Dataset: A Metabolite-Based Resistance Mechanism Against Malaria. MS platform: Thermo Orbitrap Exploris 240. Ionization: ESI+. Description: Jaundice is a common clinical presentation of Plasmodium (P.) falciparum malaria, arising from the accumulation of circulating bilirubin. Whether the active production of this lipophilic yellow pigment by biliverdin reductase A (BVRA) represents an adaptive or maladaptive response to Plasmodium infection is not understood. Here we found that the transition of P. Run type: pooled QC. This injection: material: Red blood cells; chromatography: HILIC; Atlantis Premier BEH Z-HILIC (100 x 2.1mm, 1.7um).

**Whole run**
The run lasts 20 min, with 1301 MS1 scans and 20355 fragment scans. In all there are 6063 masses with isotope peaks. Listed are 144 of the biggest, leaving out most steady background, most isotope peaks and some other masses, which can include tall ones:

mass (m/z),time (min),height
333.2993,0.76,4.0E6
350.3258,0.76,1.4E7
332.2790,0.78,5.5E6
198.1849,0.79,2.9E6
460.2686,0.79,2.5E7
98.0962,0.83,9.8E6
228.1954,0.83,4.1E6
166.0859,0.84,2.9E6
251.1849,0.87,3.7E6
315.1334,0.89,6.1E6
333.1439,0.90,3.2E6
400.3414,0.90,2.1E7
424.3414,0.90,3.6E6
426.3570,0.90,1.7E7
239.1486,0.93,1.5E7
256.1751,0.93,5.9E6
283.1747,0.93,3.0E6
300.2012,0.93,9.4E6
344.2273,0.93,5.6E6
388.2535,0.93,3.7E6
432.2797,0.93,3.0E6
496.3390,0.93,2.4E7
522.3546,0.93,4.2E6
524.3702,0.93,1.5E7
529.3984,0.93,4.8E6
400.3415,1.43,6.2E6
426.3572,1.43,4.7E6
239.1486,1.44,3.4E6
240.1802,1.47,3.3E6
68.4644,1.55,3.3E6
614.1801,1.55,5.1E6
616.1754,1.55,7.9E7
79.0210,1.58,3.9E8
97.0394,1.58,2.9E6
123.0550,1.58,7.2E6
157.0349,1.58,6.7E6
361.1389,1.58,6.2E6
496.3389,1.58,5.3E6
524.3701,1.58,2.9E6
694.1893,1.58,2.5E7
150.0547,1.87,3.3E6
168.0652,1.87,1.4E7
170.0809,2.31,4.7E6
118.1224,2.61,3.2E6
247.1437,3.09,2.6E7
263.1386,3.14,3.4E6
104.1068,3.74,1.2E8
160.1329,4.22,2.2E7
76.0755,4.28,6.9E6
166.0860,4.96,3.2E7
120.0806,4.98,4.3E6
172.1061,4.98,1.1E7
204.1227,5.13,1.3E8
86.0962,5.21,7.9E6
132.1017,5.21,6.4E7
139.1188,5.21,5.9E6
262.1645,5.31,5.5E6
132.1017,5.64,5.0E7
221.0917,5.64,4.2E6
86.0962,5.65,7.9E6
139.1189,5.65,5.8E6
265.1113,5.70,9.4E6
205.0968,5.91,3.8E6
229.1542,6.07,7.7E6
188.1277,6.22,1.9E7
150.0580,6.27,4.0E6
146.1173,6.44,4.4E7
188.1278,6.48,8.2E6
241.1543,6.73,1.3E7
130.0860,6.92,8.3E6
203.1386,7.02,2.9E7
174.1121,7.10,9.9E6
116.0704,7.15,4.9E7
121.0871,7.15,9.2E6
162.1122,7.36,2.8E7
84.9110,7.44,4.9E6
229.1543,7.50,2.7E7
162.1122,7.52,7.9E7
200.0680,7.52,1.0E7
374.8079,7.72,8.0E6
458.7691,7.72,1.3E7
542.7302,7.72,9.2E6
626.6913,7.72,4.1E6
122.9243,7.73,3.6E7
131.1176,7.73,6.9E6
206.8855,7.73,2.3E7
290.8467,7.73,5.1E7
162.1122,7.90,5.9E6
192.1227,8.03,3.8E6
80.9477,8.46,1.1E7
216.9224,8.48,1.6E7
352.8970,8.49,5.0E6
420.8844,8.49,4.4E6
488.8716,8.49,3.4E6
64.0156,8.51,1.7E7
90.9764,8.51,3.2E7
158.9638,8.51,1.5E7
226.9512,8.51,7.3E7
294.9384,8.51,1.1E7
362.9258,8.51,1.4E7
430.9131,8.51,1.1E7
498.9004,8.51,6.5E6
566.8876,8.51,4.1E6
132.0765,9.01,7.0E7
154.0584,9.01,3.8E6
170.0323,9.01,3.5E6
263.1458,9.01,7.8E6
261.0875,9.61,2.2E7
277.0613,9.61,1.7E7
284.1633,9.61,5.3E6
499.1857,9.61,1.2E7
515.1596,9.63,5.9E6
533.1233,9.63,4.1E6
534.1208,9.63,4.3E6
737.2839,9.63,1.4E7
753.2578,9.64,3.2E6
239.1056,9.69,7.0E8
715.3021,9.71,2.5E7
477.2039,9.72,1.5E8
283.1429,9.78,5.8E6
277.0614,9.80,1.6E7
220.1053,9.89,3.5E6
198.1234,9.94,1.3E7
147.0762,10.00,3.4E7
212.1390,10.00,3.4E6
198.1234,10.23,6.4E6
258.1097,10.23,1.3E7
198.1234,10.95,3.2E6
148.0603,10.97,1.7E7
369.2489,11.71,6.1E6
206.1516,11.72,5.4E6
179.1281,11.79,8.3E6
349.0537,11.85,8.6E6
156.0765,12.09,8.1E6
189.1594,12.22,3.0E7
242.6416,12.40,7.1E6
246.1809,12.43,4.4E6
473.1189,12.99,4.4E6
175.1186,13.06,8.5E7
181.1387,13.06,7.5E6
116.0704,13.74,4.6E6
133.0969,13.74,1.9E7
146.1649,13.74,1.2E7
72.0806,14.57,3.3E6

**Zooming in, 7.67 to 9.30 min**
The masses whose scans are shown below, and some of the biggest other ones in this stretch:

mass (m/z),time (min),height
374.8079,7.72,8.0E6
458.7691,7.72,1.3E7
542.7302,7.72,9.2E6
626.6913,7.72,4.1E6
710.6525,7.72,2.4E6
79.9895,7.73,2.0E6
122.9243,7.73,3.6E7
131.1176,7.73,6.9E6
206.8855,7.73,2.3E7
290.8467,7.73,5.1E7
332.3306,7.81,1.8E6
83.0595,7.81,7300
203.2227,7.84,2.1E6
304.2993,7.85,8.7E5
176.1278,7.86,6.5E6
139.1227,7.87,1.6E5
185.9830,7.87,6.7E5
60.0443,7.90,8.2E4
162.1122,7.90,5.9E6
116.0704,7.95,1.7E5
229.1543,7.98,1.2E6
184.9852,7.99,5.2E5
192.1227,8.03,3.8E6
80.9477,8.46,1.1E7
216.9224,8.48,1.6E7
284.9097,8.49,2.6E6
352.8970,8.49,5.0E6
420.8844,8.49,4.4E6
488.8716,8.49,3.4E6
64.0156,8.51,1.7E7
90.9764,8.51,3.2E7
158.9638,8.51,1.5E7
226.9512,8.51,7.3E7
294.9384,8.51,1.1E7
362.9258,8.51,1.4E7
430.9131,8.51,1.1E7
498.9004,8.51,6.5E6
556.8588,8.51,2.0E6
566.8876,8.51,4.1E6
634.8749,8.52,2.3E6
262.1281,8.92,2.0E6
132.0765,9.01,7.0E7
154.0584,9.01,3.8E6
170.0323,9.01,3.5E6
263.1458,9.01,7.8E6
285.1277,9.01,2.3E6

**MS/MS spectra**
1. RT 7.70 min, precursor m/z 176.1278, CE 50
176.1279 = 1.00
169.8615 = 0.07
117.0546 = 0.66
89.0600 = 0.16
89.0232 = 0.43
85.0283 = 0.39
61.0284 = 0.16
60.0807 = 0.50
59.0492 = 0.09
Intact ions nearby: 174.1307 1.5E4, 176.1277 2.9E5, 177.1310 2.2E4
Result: Ion formula C8H18NO3+; adduct and structure open. Confidence 1.00.
Peak formulas, by exact mass: 59.0492 C3H7O+ | 60.0807 C3H10N+ | 61.0284 C2H5O2+ | 85.0283 C4H5O2+ | 89.0232 C3H5O3+ loss of C5H13N | 89.0600 C4H9O2+ loss of C4H9NO | 117.0546 C5H9O3+ loss of C3H9N | 176.1279 precursor

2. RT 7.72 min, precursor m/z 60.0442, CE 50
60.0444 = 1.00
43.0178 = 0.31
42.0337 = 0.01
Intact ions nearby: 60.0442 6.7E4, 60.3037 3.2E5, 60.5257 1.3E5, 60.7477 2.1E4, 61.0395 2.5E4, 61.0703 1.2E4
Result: Ion formula C2H6NO+; adduct and structure open. Confidence 1.00. Class: Carboximidic acids and derivatives. The spectrum may be mixed.
Peak formulas, by exact mass: 42.0337 C2H4N+ loss of H2O | 43.0178 C2H3O+ loss of NH3 | 60.0444 precursor

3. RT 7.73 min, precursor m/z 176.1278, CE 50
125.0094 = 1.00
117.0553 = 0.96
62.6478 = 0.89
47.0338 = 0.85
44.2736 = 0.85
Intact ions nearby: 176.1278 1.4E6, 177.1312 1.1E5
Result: Ion formula C8H18NO3+; adduct and structure open. Some main peaks are unassigned, so the spectrum may be mixed.

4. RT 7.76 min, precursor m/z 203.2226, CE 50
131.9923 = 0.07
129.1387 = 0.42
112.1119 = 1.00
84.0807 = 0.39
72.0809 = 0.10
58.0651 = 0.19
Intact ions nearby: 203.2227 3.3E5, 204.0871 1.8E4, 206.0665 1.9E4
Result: Spermine, C10H26N4, [M+H]+, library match (level 2). SMILES NCCCNCCCCNCCCN. Compound class: Organic nitrogen compounds / Organonitrogen compounds.
Peak formulas, by exact mass: 58.0651 C3H8N+ | 72.0809 C4H10N+ | 84.0807 C5H10N+ | 129.1387 C7H17N2+ from *CCCCNCCCN

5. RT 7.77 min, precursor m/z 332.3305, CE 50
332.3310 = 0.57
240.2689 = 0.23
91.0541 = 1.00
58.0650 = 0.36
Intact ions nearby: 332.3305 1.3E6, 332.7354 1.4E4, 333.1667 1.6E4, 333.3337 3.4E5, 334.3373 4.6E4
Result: Benzyl-dimethyl-tetradecylammonium, CCCCCCCCCCCCCC[N+](C)(C)Cc1ccccc1 or a close isomer (C23H42N, [M]+). Confidence 0.96. Class: Benzene and substituted derivatives.
Peak formulas, by exact mass: 58.0650 C3H8N+ | 91.0541 C7H7+ | 240.2689 C16H34N+ loss of C7H8 | 332.3310 precursor

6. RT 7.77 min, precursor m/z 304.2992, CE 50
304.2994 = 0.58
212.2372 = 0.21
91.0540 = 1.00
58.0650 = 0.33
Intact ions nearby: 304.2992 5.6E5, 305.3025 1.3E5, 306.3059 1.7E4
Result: Benzododecinium, CCCCCCCCCCCC[N+](C)(C)Cc1ccccc1 or a close isomer (C21H38N, [M]+). Confidence 0.97. Class: Benzene and substituted derivatives.
Peak formulas, by exact mass: 58.0650 C3H8N+ | 91.0540 C7H7+ | 212.2372 C14H30N+ loss of C7H8 | 304.2994 precursor

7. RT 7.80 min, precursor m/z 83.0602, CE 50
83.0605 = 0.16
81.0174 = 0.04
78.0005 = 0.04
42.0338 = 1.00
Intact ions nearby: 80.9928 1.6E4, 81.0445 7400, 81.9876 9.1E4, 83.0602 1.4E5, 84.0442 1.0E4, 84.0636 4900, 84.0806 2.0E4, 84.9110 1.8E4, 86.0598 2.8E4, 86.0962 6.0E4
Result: Ion formula C4H7N2+; adduct and structure open. Confidence 1.00.
Peak formulas, by exact mass: 42.0338 C2H4N+ loss of C2H3N | 83.0605 precursor

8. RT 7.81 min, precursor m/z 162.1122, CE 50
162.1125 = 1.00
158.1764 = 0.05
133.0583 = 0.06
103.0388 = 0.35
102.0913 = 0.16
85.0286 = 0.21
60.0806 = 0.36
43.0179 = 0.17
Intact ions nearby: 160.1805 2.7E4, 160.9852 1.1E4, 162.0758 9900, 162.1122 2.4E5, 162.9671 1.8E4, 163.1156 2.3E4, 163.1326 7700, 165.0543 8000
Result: Ion formula C7H16NO3+; adduct and structure open. Confidence 1.00. Class: Organonitrogen compounds.
Peak formulas, by exact mass: 43.0179 C2H3O+ | 60.0806 C3H10N+ | 85.0286 C4H5O2+ | 102.0913 C5H12NO+ loss of C2H4O2 | 103.0388 C4H7O3+ loss of C3H9N | 162.1125 precursor

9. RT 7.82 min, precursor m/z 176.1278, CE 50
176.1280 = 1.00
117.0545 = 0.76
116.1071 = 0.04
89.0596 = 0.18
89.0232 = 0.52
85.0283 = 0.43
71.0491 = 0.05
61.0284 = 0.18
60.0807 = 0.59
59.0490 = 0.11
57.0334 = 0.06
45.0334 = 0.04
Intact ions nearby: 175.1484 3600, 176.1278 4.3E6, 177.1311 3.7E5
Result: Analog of Carnitine (C[N+](C)(C)CC(O)CC(=O)[O-]); mass difference +14.0157, +CH2. That gives C8H17NO3 ([M+H]+). Treat the relationship as a lead only.
Peak formulas, by exact mass: 57.0334 C3H5O+ | 60.0807 C3H10N+ | 61.0284 C2H5O2+ | 71.0491 C4H7O+ | 85.0283 C4H5O2+ | 116.1071 C6H14NO+ loss of C2H4O2 | 117.0545 C5H9O3+ loss of C3H9N | 176.1280 precursor

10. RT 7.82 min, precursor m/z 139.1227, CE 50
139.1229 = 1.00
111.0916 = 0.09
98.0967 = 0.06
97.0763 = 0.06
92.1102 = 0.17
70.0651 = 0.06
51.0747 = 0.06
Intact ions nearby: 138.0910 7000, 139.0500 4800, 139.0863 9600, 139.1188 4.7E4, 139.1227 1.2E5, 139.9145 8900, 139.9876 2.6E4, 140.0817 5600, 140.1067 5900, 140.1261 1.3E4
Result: Ion formula C8H15N2+; adduct and structure open. Confidence 1.00.
Peak formulas, by exact mass: 70.0651 C4H8N+ loss of C4H7N | 97.0763 C5H9N2+ loss of C3H6 | 98.0967 C6H12N+ loss of C2H3N | 111.0916 C6H11N2+ loss of C2H4 | 139.1229 precursor

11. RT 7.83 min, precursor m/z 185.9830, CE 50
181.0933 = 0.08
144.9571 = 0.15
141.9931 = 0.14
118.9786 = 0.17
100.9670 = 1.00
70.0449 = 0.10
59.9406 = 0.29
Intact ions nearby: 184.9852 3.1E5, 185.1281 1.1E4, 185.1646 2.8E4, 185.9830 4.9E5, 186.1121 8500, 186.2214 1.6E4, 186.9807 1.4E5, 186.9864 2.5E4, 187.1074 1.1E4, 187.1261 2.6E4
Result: Likely inorganic or metal-containing ion. Confidence 0.80.

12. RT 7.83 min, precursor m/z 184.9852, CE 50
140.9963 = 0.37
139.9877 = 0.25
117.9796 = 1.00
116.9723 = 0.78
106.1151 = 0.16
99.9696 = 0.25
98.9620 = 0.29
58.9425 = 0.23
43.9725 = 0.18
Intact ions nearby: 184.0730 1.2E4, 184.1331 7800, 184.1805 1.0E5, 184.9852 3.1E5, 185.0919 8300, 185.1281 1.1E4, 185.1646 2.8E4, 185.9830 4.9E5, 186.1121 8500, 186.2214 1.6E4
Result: Likely inorganic or metal-containing ion. Confidence 0.80.

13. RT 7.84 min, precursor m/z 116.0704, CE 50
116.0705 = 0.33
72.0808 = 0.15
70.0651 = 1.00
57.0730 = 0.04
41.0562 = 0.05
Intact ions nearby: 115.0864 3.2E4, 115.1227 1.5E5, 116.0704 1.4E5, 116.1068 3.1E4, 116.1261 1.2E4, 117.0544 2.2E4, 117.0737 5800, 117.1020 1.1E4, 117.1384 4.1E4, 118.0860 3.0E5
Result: Ion C5H10NO2+, likely [M+H]+ of C5H9NO2; structure open. Confidence 0.83. Class: Carboxylic acids and derivatives.
Peak formulas, by exact mass: 70.0651 C4H8N+ loss of CH2O2 | 72.0808 C4H10N+ loss of CO2 | 116.0705 precursor
Chance of each structure for C5H9NO2 [M+H]+: Proline, O=C(O)C1CCCN1 (37%) | none of these (63%)

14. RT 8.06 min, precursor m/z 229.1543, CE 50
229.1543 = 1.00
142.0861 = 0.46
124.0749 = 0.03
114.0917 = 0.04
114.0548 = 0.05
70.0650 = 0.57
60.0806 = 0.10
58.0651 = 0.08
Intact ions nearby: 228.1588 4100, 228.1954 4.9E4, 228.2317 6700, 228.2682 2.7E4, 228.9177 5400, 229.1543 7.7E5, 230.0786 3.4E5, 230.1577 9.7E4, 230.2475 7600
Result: Tentatively Tmap, CC(C(=O)N1CCCC1C(=O)[O-])[N+](C)(C)C (C11H21N2O3, [M]+). Confidence 0.70. Class: Carboxylic acids and derivatives.
Peak formulas, by exact mass: 58.0651 C3H8N+ | 60.0806 C3H10N+ | 70.0650 C4H8N+ | 114.0548 C5H8NO2+ | 114.0917 C6H12NO+ | 124.0749 C7H10NO+ | 142.0861 C7H12NO2+ loss of C4H9NO | 229.1543 precursor
Chance of each structure for C11H20N2O3 [M]+: Tmap, CC(C(=O)N1CCCC1C(=O)[O-])[N+](C)(C)C (70%) | none of these (30%)

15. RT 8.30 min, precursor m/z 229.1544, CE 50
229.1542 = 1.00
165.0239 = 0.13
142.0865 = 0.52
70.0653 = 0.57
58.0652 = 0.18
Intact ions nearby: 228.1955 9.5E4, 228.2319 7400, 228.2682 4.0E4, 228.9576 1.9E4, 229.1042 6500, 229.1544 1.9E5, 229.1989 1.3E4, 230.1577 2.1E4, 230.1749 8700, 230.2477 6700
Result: Ion C11H21N2O3+, likely [M+H]+ of C11H20N2O3; structure open. Confidence 0.71.
Peak formulas, by exact mass: 58.0652 C3H8N+ | 70.0653 C4H8N+ | 142.0865 C7H12NO2+ loss of C4H9NO | 229.1542 precursor

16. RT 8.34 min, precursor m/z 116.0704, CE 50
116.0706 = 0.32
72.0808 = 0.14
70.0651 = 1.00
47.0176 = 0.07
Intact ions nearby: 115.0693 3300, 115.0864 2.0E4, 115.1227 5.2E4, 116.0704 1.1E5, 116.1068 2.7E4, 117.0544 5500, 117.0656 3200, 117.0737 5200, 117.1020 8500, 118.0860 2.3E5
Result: Ion C5H10NO2+, likely [M+H]+ of C5H9NO2; structure open. Confidence 0.83.
Peak formulas, by exact mass: 70.0651 C4H8N+ loss of CH2O2 | 72.0808 C4H10N+ loss of CO2 | 116.0706 precursor
Chance of each structure for C5H9NO2 [M+H]+: Proline, O=C(O)C1CCCN1 (37%) | none of these (63%)

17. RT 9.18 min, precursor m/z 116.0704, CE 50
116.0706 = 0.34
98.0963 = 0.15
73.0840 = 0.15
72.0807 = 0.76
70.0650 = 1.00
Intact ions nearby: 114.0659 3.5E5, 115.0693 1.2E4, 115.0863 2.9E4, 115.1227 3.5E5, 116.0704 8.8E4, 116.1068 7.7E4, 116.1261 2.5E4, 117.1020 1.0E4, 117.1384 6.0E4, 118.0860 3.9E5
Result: [M+H]+ of C5H9NO2: Proline, O=C(O)C1CCCN1. Confidence 0.93. Class: Carboxylic acids and derivatives.
Peak formulas, by exact mass: 70.0650 C4H8N+ pyrrolinium (proline/pyrrolidine immonium) | 72.0807 C4H10N+ loss of CO2 | 116.0706 precursor
Chance of each structure for C5H9NO2 [M+H]+: Proline, O=C(O)C1CCCN1 (93%) | none of these (7%)

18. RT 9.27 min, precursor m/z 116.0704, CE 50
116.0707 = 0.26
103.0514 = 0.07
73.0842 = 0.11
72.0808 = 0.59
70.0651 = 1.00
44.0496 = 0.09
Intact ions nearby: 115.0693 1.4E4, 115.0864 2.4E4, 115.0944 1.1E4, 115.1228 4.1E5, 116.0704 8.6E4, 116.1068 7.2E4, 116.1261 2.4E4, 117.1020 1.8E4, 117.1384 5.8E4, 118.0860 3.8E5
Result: [M+H]+ of C5H9NO2: Proline, O=C(O)C1CCCN1. Confidence 0.94. Class: Carboxylic acids and derivatives.
Peak formulas, by exact mass: 44.0496 C2H6N+ loss of C3H4O2 | 70.0651 C4H8N+ pyrrolinium (proline/pyrrolidine immonium) | 72.0808 C4H10N+ loss of CO2 | 116.0707 precursor
Chance of each structure for C5H9NO2 [M+H]+: Proline, O=C(O)C1CCCN1 (94%) | none of these (6%)

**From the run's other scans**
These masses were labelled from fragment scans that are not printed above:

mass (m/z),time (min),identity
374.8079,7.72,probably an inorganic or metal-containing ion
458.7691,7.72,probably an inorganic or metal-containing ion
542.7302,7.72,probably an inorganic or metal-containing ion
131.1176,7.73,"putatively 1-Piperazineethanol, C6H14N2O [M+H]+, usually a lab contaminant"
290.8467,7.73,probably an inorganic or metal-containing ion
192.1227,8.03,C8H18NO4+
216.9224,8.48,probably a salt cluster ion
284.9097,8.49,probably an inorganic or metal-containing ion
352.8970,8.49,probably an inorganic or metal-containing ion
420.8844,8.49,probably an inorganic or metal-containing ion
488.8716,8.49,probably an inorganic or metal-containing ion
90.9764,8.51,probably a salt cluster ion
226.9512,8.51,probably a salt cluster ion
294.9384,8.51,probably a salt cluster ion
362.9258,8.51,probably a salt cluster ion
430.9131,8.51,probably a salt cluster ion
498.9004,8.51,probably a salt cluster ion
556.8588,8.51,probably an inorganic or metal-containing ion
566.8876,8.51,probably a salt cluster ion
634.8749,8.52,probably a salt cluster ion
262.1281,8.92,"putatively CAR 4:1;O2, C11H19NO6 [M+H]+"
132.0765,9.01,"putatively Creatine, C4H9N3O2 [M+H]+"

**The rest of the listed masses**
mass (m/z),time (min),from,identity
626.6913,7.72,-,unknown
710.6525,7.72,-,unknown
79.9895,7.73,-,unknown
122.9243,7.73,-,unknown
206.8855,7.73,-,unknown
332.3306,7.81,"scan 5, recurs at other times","Benzyl-dimethyl-tetradecylammonium or an isomer, C23H42N [M]+, usually a lab contaminant (perhaps background, or a peak's tail)"
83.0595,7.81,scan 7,C4H7N2+
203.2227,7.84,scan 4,"putatively Spermine, C10H26N4 [M+H]+"
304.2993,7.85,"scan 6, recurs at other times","Benzododecinium or an isomer, C21H38N [M]+, usually a lab contaminant (perhaps background, or a peak's tail)"
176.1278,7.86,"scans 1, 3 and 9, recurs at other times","probably C8H17NO3 [M+H]+ (perhaps background, or a peak's tail)"
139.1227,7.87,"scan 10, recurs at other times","C8H15N2+ (perhaps background, or a peak's tail)"
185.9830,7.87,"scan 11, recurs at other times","probably an inorganic or metal-containing ion (perhaps background, or a peak's tail)"
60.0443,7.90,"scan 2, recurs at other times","C2H6NO+ (the spectrum may be mixed) (perhaps background, or a peak's tail)"
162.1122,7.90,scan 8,C7H16NO3+
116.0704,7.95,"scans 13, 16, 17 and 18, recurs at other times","Proline, C5H9NO2 [M+H]+ (perhaps background, or a peak's tail)"
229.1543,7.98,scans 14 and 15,"tentatively Tmap, C11H21N2O3 [M]+"
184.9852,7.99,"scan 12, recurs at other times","probably an inorganic or metal-containing ion (perhaps background, or a peak's tail)"
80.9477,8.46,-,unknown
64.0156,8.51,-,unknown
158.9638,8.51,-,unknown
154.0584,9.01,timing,probably [M+Na]+ of the molecule that gives 132.0765 (putatively Creatine)
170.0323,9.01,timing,probably [M+K]+ of the molecule that gives 132.0765 (putatively Creatine)
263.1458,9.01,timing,probably [2M+H]+ of the molecule that gives 132.0765 (putatively Creatine)
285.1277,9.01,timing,probably [2M+Na]+ of the molecule that gives 132.0765 (putatively Creatine)

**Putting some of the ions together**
- At 9.01 min, 5 masses probably come from one molecule, putatively Creatine (C4H9N3O2): 132.0765 [M+H]+, 154.0584 [M+Na]+, 170.0323 [M+K]+, 263.1458 [2M+H]+ and 285.1277 [2M+Na]+.